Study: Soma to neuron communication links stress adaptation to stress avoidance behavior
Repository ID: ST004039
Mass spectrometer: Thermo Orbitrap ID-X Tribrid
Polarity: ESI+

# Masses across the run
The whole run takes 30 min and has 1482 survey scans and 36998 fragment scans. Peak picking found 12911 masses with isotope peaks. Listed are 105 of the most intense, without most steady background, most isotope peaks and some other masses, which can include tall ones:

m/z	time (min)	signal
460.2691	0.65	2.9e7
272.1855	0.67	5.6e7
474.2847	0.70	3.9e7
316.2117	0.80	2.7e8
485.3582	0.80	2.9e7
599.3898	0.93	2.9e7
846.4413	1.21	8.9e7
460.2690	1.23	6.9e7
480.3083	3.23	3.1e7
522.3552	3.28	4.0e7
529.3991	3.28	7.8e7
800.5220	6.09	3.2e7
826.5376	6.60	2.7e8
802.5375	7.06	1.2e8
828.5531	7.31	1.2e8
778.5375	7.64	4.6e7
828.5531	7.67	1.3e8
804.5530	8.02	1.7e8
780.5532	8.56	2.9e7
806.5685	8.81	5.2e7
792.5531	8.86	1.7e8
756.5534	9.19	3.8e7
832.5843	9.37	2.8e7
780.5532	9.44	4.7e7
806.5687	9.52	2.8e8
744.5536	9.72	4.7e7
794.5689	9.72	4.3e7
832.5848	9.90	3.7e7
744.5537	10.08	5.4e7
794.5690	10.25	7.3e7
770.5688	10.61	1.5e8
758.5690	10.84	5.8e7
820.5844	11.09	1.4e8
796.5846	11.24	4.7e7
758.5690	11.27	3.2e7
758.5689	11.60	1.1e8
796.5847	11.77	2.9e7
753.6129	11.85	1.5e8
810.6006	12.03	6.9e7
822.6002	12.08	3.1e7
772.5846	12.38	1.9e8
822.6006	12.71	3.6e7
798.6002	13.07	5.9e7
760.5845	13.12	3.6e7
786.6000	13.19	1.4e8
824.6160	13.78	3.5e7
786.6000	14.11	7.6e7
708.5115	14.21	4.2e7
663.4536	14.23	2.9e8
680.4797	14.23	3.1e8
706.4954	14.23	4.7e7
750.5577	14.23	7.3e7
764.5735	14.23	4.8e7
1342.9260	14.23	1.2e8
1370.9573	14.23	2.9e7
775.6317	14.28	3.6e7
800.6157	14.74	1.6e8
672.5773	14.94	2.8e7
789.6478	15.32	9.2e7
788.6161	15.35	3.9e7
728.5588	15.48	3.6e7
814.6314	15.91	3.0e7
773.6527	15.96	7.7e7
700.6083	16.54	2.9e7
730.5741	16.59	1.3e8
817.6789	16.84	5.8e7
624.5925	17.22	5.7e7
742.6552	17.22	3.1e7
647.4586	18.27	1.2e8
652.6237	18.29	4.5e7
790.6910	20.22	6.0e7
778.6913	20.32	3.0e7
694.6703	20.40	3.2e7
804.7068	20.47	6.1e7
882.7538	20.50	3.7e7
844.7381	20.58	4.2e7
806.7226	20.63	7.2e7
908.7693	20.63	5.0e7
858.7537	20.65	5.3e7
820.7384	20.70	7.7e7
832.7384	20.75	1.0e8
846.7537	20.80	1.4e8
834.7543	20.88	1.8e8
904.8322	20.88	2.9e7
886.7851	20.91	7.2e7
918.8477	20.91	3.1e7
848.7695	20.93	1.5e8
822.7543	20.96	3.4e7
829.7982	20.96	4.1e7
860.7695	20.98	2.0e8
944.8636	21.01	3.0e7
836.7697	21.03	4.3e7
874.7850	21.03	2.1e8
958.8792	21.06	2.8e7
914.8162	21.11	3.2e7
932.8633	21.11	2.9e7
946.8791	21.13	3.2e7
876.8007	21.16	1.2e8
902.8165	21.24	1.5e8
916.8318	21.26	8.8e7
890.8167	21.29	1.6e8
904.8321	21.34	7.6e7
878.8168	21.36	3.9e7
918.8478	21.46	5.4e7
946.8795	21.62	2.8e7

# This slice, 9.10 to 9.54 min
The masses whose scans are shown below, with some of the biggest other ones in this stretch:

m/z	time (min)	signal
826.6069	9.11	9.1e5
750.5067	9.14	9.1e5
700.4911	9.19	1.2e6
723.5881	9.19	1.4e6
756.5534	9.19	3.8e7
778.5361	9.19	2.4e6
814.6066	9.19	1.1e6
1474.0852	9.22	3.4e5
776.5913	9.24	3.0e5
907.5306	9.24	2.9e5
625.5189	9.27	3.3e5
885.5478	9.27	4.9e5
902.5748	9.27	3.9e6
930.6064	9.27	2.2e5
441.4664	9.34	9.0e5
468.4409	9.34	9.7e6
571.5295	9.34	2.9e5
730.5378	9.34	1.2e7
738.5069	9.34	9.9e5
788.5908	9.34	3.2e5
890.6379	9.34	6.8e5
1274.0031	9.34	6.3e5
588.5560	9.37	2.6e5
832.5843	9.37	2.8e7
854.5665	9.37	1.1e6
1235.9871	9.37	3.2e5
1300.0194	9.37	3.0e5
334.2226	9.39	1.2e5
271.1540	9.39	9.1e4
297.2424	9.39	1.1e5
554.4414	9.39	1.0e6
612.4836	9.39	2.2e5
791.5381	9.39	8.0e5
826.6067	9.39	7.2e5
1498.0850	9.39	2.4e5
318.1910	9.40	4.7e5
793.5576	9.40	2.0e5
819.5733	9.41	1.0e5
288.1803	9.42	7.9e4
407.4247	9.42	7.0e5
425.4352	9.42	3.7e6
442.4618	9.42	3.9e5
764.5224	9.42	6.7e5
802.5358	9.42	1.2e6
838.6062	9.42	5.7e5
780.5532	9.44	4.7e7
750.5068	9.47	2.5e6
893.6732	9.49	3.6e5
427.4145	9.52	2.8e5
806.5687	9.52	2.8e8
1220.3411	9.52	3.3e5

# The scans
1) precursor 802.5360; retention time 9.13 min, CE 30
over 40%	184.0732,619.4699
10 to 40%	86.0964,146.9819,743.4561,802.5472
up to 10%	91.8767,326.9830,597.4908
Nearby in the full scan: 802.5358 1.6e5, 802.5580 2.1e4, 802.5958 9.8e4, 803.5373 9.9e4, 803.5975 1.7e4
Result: Ion formula probably C44H78NNaO8P+. Likely class: Glycerophospholipids.
Fragment ions:
  m/z 146.9819 C2H5NaO4P+
  m/z 86.0964 C5H12N+

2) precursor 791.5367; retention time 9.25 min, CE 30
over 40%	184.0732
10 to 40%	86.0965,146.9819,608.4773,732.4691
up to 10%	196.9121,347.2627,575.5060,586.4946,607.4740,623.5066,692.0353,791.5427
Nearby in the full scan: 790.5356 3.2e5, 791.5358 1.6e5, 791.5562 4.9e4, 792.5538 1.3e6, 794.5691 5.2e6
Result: Ion formula probably C43H78NNaO8P+. What was isolated is the M+1 isotope of that ion.

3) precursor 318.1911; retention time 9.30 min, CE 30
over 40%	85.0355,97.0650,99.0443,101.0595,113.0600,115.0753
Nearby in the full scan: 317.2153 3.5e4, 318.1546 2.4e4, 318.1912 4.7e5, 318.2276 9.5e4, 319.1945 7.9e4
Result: Ion formula probably C15H28NO6+.
Fragment ions:
  m/z 115.0753 C6H11O2+
  m/z 113.0600 C6H9O2+
  m/z 101.0595 C5H9O2+
  m/z 99.0443 C5H7O2+
  m/z 97.0650 C6H9O+

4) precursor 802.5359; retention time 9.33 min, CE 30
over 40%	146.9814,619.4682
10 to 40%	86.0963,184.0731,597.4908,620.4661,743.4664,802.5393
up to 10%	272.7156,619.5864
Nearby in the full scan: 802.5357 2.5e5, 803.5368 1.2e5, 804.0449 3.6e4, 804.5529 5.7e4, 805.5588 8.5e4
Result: C44H78NNaO8P+; most likely C44H78NO8P as [M+Na]+. No structure assigned. Likely class: Glycerophospholipids.
Fragment ions:
  m/z 802.5393 precursor
  m/z 597.4908 C42H63NO+•
  m/z 146.9814 C2H5NaO4P+
  m/z 86.0963 C5H12N+

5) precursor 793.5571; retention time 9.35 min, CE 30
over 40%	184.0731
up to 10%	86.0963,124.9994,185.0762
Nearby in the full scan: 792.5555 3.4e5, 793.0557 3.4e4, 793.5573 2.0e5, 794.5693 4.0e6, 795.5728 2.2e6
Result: Ion formula probably C45H79NO8P+.

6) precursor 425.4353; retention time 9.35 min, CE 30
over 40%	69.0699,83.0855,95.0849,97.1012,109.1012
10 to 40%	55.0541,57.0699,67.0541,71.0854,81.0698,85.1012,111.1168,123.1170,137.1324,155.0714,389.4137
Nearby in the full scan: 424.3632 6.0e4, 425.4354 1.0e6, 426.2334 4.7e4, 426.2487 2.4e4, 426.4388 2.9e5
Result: C28H57O2+; most likely C28H56O2 as [M+H]+. No structure assigned. Likely class: Fatty Acyls.
Fragment ions:
  m/z 389.4137 C28H53+ loss of 2 H2O
  m/z 137.1324 C10H17+
  m/z 123.1170 C9H15+
  m/z 111.1168 C8H15+
  m/z 109.1012 C8H13+
  m/z 97.1012 C7H13+
  m/z 95.0849 C7H11+
  m/z 85.1012 C6H13+
  m/z 83.0855 C6H11+
  m/z 81.0698 C6H9+
  m/z 71.0854 C5H11+
  m/z 69.0699 C5H9+
  m/z 67.0541 C5H7+
  m/z 57.0699 C4H9+
  m/z 55.0541 C4H7+
Possible structures for C28H56O2 [M+H]+ (probability):
  octacos-11-ene-1,28-diol, OCCCCCCCCCCC=CCCCCCCCCCCCCCCCCO (5%)
  16-hydroxy-26-methylheptacosan-2-one, CC(=O)CCCCCCCCCCCCCC(O)CCCCCCCCCC(C)C (4%)
  octacos-10-ene-1,12-diol, CCCCCCCCCCCCCCCCC(O)C=CCCCCCCCCCO (4%)
  5-hydroxyoctacosan-9-one, CCCCCCCCCCCCCCCCCCCC(=O)CCCC(O)CCCC (3%)
  other (84%)

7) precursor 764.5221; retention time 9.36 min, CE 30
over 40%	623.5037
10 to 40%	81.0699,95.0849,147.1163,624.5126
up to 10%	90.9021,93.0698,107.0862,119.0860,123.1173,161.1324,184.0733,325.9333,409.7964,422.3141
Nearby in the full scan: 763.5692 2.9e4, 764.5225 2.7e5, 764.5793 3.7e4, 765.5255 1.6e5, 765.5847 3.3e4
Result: The ion is C43H75NO8P+. Likely class: Glycerophospholipids.
Fragment ions:
  m/z 623.5037 C41H67O4+ loss of C2H8NO4P
  m/z 184.0733 C5H15NO4P+
  m/z 161.1324 C12H17+
  m/z 147.1163 C11H15+
  m/z 123.1173 C9H15+
  m/z 119.0860 C9H11+
  m/z 107.0862 C8H11+
  m/z 95.0849 C7H11+
  m/z 93.0698 C7H9+
  m/z 81.0699 C6H9+

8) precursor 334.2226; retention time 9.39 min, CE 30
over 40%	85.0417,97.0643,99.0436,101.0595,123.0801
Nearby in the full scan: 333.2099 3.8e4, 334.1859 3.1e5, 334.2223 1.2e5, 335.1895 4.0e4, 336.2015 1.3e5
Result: Ion formula probably C16H32NO6+. This scan alone may not settle the call. The spectrum may be mixed.
Fragment ions:
  m/z 123.0801 C8H11O+
  m/z 101.0595 C5H9O2+
  m/z 99.0436 C5H7O2+
  m/z 97.0643 C6H9O+

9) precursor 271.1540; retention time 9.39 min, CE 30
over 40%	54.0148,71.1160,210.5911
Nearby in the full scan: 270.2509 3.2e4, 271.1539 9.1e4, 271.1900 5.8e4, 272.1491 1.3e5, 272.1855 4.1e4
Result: Ion formula probably C14H23O5+. Another ion of the same compound would help confirm this. Much of the strong signal is not assigned to this ion.

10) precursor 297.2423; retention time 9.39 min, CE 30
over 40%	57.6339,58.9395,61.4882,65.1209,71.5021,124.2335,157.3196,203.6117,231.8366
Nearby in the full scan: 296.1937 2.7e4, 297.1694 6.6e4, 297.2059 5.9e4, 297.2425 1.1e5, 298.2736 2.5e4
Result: Ion formula probably C18H33O3+. This scan alone may not settle the call. Much of the strong signal is not assigned to this ion. The spectrum may be mixed.

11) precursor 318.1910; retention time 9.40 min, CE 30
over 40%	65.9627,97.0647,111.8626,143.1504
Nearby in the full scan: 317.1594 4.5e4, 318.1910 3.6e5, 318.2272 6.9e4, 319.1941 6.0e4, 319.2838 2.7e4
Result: The ion is C15H28NO6+. This scan alone may not settle the call. Much of the strong signal is not assigned to this ion.

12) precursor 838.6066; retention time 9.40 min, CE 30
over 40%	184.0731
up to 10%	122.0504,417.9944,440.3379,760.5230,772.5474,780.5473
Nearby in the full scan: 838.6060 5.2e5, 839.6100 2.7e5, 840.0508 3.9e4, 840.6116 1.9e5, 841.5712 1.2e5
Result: Ion formula probably C46H85N3O8P+. Another ion of the same compound would help confirm this.
Fragment ions:
  m/z 184.0731 C5H15NO4P+

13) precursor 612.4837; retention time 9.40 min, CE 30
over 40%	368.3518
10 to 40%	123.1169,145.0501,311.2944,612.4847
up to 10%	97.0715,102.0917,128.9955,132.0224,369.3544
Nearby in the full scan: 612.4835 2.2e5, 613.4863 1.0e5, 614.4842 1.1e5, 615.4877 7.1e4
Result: Ion formula probably C35H66NO7+.
Fragment ions:
  m/z 612.4847 precursor
  m/z 368.3518 C23H46NO2+
  m/z 311.2944 C20H39O2+
  m/z 145.0501 C6H9O4+
  m/z 123.1169 C9H15+
  m/z 102.0917 C5H12NO+
Possible structures for C35H65NO7 [M+H]+ (probability):
  CCCCCCCCCCCCCCCCCC(=O)OCCN1C(C)(C)CC(OC(=O)CCC(=O)OCCO)CC1(C)C (in silico) (20%)
  other (80%)

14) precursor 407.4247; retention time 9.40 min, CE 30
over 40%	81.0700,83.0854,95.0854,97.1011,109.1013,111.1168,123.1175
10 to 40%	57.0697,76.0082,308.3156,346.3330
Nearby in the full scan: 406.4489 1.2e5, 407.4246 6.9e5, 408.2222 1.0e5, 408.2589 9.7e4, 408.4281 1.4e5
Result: The ion is C28H55O+.
Fragment ions:
  m/z 123.1175 C9H15+
  m/z 111.1168 C8H15+
  m/z 109.1013 C8H13+
  m/z 97.1011 C7H13+
  m/z 95.0854 C7H11+
  m/z 83.0854 C6H11+
  m/z 81.0700 C6H9+
  m/z 57.0697 C4H9+
Possible structures for C28H54O [M+H]+ (probability):
  octacosa-19,22-dien-10-ol, CCCCCC=CCC=CCCCCCCCCC(O)CCCCCCCCC (9%)
  octacosa-19,22-dien-11-ol, CCCCCC=CCC=CCCCCCCCC(O)CCCCCCCCCC (5%)
  CCCCCCCCC=CCCCCCCCCCCCCCCCCC(C)=O (in silico) (3%)
  other (83%)

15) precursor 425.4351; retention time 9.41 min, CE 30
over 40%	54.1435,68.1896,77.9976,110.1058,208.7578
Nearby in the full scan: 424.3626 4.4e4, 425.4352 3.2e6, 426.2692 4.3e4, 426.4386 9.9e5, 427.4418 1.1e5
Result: Ion formula probably C28H57O2+. This scan alone may not settle the call. Much of the strong signal is not assigned to this ion.

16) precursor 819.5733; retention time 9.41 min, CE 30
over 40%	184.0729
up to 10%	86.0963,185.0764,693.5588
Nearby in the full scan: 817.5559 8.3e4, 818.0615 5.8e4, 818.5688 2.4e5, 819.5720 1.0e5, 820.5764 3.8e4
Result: Ion formula probably C47H81NO8P+. What was isolated is the M+1 isotope of that ion.

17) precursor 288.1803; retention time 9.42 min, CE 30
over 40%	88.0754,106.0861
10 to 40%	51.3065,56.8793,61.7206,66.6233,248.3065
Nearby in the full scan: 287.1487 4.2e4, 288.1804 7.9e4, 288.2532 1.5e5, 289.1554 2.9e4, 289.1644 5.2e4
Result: Ion formula probably C14H26NO5+. Much of the strong signal is not assigned to this ion. The spectrum may be mixed.

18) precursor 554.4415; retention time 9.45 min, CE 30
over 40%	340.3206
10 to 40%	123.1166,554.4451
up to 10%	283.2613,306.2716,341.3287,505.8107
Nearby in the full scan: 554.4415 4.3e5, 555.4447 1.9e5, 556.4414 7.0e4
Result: The ion is C32H60NO6+. Likely class: Fatty Acyls. This scan alone may not settle the call.
Fragment ions:
  m/z 554.4451 precursor
  m/z 340.3206 C21H42NO2+
  m/z 123.1166 C9H15+

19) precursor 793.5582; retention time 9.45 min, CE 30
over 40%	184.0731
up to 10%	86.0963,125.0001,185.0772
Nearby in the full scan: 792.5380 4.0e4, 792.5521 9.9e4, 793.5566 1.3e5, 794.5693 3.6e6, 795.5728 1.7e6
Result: C45H79NO8P+; most likely C45H78NO8P as [M+H]+. No structure assigned. Likely class: Glycerophospholipids. What was isolated is the M+1 isotope of that ion.

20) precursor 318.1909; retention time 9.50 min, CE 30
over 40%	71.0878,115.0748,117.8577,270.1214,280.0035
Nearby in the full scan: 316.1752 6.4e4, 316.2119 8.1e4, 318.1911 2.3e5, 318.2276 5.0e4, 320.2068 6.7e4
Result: The ion is C15H28NO6+. This scan alone may not settle the call. Much of the strong signal is not assigned to this ion.

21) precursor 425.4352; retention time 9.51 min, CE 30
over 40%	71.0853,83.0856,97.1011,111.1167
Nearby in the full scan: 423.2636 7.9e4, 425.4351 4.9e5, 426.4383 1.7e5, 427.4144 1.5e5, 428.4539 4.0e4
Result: C28H57O2+; most likely C28H56O2 as [M+H]+. No structure assigned. Likely class: Fatty Acyls.
Fragment ions:
  m/z 111.1167 C8H15+
  m/z 97.1011 C7H13+
  m/z 83.0856 C6H11+
  m/z 71.0853 C5H11+
Possible structures for C28H56O2 [M+H]+ (probability):
  octacosanoate, CCCCCCCCCCCCCCCCCCCCCCCCCCCC(=O)O (25%)
  octacos-10-ene-1,12-diol, CCCCCCCCCCCCCCCCC(O)C=CCCCCCCCCCO (5%)
  16-hydroxy-26-methylheptacosan-2-one, CC(=O)CCCCCCCCCCCCCC(O)CCCCCCCCCC(C)C (5%)
  methyl heptacosanoate, CCCCCCCCCCCCCCCCCCCCCCCCCCC(=O)OC (4%)
  24-hydroxyoctacosan-4-one, CCCCC(O)CCCCCCCCCCCCCCCCCCCC(=O)CCC (3%)
  other (58%)

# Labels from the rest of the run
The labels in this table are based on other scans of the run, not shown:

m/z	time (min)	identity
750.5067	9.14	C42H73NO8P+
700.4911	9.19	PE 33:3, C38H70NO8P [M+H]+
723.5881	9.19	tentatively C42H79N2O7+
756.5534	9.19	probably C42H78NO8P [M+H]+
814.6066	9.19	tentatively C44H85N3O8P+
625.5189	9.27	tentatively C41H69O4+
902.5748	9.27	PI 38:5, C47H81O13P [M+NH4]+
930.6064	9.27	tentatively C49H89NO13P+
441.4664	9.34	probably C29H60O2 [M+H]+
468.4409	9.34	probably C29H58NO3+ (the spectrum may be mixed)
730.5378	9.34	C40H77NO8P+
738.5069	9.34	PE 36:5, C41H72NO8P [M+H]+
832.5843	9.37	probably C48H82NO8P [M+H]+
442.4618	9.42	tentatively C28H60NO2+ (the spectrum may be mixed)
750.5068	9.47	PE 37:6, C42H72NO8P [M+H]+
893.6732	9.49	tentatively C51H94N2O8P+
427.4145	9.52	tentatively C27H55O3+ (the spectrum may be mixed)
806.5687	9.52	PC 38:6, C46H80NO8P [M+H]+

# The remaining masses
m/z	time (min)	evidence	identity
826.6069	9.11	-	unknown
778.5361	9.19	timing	probably [M+Na]+ of the molecule that gives 756.5534 (C42H78NO8P)
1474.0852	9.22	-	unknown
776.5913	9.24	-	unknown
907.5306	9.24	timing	probably [M+Na]+ of the molecule that gives 902.5748 (PI 38:5)
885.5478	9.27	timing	probably [M+H]+ of the molecule that gives 902.5748 (PI 38:5)
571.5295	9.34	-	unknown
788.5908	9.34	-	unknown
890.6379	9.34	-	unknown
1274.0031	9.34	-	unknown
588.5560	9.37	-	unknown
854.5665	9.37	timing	probably [M+Na]+ of the molecule that gives 832.5843 (C48H82NO8P)
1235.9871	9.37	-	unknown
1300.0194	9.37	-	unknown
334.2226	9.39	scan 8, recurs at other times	tentatively C16H32NO6+ (the spectrum may be mixed) (perhaps background, or a peak's tail)
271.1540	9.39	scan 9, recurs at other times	tentatively C14H23O5+ (the spectrum may be mixed) (perhaps background, or a peak's tail)
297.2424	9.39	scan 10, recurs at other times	tentatively C18H33O3+ (the spectrum may be mixed) (perhaps background, or a peak's tail)
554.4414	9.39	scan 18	probably C32H60NO6+
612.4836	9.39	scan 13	tentatively C35H66NO7+
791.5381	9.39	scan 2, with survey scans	probably an isotope peak of 790.5352
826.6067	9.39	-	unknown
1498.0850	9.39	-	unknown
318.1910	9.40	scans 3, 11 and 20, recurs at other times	tentatively C15H28NO6+ (perhaps background, or a peak's tail)
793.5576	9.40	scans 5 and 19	perhaps an isotope peak of C45H79NO8P+
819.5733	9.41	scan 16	perhaps an isotope peak of C47H81NO8P+
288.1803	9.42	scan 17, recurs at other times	tentatively C14H26NO5+ (the spectrum may be mixed) (perhaps background, or a peak's tail)
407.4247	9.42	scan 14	C28H55O+
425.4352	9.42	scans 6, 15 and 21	probably C28H56O2 [M+H]+
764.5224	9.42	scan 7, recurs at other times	C43H75NO8P+ (perhaps background, or a peak's tail)
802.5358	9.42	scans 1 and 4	probably C44H78NO8P [M+Na]+
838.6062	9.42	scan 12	tentatively C46H85N3O8P+
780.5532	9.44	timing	probably [M+H]+ of the molecule that gives 802.5358 (C44H78NO8P)
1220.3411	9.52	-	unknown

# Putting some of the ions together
- At 9.19 min, 2 masses probably come from one molecule, C42H78NO8P: 756.5534 [M+H]+ and 778.5361 [M+Na]+.
- At 9.27 min, 3 masses probably come from one molecule, PI 38:5 (C47H81O13P): 902.5748 [M+NH4]+, 885.5478 [M+H]+ and 907.5306 [M+Na]+.
- At 9.37 min, 2 masses probably come from one molecule, C48H82NO8P: 832.5843 [M+H]+ and 854.5665 [M+Na]+.
- At 9.42 min, 2 masses probably come from one molecule, C44H78NO8P: 802.5358 [M+Na]+ and 780.5532 [M+H]+.